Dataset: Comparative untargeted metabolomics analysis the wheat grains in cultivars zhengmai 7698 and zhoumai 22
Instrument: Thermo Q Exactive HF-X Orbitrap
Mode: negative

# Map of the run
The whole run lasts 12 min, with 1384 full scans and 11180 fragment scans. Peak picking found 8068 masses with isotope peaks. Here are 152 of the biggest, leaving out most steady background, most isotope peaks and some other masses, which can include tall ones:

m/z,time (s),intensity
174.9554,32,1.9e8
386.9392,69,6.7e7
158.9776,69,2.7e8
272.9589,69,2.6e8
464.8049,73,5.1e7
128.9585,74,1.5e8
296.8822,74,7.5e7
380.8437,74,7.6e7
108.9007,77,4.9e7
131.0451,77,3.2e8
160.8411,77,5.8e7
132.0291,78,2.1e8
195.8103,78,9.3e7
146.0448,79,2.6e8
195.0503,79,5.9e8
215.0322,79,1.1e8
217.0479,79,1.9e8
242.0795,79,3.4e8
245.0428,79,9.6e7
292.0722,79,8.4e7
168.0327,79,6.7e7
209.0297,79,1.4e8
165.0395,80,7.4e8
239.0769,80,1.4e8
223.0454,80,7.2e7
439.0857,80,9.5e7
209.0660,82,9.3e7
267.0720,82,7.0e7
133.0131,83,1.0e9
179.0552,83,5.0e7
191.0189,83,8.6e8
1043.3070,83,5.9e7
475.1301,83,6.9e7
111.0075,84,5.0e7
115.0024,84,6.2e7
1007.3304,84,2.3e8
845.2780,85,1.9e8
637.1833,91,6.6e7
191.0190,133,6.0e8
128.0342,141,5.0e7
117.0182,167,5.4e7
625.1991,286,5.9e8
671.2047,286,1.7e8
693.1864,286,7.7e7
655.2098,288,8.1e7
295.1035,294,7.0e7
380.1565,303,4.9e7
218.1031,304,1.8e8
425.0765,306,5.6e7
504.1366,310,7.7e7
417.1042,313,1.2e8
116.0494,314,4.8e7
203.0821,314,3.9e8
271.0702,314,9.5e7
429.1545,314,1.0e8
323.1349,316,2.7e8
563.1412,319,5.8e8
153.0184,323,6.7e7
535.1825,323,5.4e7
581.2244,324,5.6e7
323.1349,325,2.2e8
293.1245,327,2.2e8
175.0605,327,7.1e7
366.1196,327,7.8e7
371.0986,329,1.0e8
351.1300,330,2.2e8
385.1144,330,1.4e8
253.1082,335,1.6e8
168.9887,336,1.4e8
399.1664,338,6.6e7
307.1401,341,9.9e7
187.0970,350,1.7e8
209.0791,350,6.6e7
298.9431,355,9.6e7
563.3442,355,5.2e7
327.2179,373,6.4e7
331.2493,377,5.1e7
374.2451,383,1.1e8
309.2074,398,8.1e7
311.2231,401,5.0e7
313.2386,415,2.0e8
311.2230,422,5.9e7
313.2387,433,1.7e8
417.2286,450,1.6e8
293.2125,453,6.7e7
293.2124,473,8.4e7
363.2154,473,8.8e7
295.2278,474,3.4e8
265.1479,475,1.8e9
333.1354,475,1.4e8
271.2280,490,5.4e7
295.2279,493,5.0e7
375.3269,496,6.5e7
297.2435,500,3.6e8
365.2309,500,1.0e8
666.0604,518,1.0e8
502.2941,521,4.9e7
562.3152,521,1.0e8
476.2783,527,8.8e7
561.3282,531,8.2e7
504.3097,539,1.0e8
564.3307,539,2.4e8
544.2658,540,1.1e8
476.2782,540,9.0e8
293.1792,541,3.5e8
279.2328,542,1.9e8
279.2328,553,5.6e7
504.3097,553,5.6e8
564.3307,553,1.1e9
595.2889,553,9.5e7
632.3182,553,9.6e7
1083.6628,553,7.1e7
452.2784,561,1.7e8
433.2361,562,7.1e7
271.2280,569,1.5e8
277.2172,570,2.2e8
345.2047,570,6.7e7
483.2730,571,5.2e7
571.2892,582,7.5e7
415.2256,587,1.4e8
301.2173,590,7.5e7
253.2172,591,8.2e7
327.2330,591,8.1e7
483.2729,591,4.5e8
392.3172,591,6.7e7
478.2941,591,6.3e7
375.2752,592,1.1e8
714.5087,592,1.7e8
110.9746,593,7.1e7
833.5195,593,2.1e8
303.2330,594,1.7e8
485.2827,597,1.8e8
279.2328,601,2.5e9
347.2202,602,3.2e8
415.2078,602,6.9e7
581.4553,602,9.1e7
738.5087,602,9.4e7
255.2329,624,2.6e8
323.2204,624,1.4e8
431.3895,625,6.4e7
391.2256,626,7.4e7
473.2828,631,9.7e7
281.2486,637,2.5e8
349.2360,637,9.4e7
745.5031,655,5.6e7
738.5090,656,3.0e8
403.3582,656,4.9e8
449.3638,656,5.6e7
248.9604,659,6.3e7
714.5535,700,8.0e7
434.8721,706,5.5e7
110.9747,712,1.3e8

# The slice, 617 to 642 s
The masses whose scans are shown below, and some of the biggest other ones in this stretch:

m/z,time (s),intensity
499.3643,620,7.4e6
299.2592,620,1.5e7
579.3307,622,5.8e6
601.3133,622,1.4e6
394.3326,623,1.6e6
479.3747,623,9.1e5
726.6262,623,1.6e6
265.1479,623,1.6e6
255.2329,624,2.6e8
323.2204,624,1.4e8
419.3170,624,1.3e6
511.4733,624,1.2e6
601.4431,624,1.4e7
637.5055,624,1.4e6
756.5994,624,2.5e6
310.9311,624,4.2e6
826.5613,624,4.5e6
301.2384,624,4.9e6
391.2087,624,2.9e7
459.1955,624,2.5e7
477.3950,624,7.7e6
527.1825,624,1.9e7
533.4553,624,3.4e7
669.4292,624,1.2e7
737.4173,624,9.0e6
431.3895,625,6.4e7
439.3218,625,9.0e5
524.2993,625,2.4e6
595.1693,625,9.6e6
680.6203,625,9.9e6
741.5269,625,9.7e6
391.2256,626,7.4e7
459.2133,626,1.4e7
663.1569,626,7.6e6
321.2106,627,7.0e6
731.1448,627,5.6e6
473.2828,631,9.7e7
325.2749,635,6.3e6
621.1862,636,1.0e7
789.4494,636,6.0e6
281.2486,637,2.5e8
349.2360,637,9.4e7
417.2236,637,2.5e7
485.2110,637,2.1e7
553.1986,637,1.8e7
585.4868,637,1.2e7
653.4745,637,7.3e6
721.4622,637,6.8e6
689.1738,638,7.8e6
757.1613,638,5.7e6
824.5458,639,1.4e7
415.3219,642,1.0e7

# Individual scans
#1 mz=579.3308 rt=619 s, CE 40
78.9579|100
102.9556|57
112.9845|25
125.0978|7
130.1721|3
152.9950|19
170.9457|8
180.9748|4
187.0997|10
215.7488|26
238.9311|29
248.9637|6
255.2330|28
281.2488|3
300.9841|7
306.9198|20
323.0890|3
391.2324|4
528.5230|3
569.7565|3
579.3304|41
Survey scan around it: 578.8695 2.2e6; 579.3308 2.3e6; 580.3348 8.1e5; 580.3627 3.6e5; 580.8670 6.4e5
A weak lead: PA 25:1;O2, C28H53O10P, [M-H]-. The spectrum may be mixed.

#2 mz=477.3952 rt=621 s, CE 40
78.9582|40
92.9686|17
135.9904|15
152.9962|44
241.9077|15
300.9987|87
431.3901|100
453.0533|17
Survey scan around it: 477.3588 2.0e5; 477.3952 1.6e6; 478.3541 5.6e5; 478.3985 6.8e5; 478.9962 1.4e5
The ion is C30H53O4-. Another ion of the same compound would help confirm this. Much of the strong signal is not assigned to this ion.

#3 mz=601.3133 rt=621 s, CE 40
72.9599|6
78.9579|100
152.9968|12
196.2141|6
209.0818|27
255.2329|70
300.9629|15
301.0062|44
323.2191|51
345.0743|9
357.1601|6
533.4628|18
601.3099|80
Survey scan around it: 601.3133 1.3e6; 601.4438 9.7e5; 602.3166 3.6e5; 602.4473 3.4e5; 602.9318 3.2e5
Comes out with scan 1, and together they fit one molecule, C28H53O10P, as [M-H]- there and [M+Na-2H]- here. The ion is then C28H51NaO10P-.

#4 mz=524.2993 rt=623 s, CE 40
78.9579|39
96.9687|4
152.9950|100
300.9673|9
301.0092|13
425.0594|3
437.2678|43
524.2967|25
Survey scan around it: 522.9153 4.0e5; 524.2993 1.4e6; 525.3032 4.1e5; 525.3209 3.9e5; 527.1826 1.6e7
Likely the lipid LPS 18:0 (C24H48NO9P, [M-H]-).
Peak formulas, by exact mass:
78.9579 = O3P-
96.9687 = H2O4P-
152.9950 = C3H6O5P-
524.2967 = C24H47NO9P- (precursor)

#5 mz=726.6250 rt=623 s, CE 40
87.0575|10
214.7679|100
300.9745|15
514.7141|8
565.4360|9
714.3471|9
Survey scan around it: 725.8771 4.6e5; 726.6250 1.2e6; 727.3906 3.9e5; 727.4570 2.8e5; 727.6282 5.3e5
Ion formula probably C43H84NO7-. Another ion of the same compound would help confirm this. Much of the strong signal is not assigned to this ion.

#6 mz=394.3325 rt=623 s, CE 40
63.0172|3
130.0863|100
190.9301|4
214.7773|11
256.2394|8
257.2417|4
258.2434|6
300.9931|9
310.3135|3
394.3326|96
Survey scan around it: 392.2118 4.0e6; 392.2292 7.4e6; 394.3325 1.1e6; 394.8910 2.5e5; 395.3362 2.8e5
Tentative formulas, best first: C24H44NO3- 0.61. Top candidate: [M-H]- of C24H45NO3.

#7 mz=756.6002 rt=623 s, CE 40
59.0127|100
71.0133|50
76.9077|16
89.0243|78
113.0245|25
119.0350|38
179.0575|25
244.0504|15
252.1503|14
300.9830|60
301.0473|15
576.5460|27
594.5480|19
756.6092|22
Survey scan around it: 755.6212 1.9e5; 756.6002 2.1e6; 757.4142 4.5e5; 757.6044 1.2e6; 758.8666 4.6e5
Likely the lipid HexCer 37:1;O3 (C43H83NO9, [M-H]-).
Peak formulas, by exact mass:
59.0127 = C2H3O2-
71.0133 = C3H3O2-
89.0243 = C3H5O3-
113.0245 = C5H5O3-
119.0350 = C4H7O4-
179.0575 = C9H9NO3-•
252.1503 = C18H20O-•
576.5460 = C41H70N-

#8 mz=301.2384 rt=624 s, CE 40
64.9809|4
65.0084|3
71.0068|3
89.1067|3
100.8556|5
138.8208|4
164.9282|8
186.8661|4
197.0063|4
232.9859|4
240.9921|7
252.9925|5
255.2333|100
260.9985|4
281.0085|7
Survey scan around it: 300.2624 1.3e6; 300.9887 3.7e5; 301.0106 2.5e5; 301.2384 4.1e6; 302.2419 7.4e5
The ion is C17H33O4-.

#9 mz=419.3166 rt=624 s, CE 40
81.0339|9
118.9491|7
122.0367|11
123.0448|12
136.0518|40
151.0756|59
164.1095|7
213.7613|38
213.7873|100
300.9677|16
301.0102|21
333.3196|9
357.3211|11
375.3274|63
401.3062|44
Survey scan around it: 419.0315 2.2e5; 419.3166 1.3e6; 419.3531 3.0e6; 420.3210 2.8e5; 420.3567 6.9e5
Ion formula probably C26H43O4-. The spectrum may be mixed.

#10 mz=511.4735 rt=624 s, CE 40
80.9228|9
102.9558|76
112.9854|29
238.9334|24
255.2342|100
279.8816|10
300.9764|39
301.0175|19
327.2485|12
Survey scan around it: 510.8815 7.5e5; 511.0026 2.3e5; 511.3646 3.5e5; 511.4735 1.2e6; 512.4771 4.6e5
Appears at about the same time as scan 8, and together they fit one molecule, C16H32O2, as [M+HCOO]- there and [2M-H]- here. That would make the ion C32H63O4-.

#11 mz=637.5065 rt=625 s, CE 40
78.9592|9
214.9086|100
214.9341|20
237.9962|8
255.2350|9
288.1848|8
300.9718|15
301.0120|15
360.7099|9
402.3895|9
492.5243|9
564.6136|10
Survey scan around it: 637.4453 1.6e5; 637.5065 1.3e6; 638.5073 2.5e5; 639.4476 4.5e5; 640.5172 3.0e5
Reads as inorganic or metal-containing ion.

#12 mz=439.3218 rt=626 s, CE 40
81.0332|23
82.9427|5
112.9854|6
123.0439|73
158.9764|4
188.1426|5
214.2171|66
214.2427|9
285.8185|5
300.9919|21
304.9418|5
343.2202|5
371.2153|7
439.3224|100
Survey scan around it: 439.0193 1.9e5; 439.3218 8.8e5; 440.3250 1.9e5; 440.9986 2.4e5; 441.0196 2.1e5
Tentative formulas, best first: C23H44N4O2P- 0.30.

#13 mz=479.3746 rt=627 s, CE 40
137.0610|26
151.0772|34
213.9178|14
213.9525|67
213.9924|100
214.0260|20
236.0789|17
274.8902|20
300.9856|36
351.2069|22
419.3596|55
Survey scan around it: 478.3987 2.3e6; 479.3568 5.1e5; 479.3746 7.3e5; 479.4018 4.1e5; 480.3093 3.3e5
Ion formula probably C29H51O5-. Another ion of the same compound would help confirm this. The spectrum may be mixed.

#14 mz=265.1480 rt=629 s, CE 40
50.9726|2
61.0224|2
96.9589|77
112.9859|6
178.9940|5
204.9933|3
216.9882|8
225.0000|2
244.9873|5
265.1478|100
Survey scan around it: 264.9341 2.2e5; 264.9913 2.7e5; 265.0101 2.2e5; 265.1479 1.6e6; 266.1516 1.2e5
Tentative formulas, best first: C12H25O4S- 0.25.

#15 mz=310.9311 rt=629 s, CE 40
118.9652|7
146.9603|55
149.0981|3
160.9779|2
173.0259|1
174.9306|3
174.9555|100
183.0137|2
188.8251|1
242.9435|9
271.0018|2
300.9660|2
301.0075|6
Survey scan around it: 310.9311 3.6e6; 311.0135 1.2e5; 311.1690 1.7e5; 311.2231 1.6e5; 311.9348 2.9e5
Reads as inorganic or metal-containing ion.

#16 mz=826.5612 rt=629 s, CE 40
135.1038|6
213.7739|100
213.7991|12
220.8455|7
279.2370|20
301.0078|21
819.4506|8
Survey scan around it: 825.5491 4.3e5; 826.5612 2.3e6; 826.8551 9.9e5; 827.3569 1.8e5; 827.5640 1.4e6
Ion formula probably C45H81NO10P-. Much of the strong signal is not assigned to this ion.

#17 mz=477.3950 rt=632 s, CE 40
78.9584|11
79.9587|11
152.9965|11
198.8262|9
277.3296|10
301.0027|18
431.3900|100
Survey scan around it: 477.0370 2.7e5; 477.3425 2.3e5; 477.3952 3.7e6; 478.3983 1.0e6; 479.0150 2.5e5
Ion formula probably C30H53O4-. Another ion of the same compound would help confirm this.

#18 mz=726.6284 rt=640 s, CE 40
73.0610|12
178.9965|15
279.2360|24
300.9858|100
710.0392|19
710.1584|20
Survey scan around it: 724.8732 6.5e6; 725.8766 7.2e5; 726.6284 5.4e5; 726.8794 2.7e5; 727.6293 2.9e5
Ion formula probably C43H84NO7-. Another ion of the same compound would help confirm this. Much of the strong signal is not assigned to this ion.

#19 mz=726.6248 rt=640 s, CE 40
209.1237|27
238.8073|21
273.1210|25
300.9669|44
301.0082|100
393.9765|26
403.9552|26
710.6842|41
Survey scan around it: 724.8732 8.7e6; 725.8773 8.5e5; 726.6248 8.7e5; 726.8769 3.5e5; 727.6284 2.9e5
The ion is C43H84NO7-. Another ion of the same compound would help confirm this. Much of the strong signal is not assigned to this ion. The spectrum may be mixed.

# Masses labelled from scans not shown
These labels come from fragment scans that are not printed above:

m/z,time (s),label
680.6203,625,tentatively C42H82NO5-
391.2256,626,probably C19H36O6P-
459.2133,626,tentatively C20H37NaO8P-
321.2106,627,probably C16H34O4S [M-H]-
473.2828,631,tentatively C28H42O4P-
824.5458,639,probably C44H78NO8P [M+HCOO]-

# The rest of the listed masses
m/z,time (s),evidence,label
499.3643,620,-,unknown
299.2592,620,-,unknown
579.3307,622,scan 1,"tentatively PA 25:1;O2, C28H53O10P [M-H]- (the spectrum may be mixed)"
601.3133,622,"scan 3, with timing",probably [M+Na-2H]- of the molecule that gives 579.3307 (tentatively PA 25:1;O2)
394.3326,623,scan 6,unknown
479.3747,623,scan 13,tentatively C29H51O5- (the spectrum may be mixed)
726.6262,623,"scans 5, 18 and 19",tentatively C43H84NO7- (the spectrum may be mixed)
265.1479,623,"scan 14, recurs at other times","unknown (perhaps background, or a peak's tail)"
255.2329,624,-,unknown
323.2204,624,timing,probably [M-H+HCOONa]- of the molecule that gives 301.2384 (C16H32O2)
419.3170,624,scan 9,tentatively C26H43O4- (the spectrum may be mixed)
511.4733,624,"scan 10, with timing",probably [2M-H]- of the molecule that gives 301.2384 (C16H32O2)
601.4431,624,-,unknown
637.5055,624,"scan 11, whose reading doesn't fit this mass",unknown
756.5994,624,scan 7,"likely HexCer 37:1;O3, C43H83NO9 [M-H]-"
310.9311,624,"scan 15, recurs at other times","probably an inorganic or metal-containing ion (perhaps background, or a peak's tail)"
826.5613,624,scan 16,tentatively C45H81NO10P- (the spectrum may be mixed)
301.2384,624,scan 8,"probably C17H33O4-, which with 323.2204 and 511.4733 fits [M+HCOO]- of C16H32O2"
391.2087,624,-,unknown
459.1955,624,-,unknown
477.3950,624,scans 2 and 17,probably C30H53O4- (the spectrum may be mixed)
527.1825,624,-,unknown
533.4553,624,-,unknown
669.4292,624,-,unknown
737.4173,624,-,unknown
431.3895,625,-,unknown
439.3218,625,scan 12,unknown
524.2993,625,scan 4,"likely LPS 18:0, C24H48NO9P [M-H]-"
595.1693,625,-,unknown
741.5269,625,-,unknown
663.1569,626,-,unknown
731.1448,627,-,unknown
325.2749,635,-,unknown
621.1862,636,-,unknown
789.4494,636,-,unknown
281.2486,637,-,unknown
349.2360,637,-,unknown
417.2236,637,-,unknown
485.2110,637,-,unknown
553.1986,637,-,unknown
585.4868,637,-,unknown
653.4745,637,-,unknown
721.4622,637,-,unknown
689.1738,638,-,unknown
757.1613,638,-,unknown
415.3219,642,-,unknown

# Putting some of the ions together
- At 622 s, 2 masses probably come from one molecule, tentatively PA 25:1;O2 (C28H53O10P): 579.3307 [M-H]- and 601.3133 [M+Na-2H]-.
- At 624 s, 3 masses probably come from one molecule, C16H32O2: 301.2384 [M+HCOO]-, 323.2204 [M-H+HCOONa]- and 511.4733 [2M-H]-.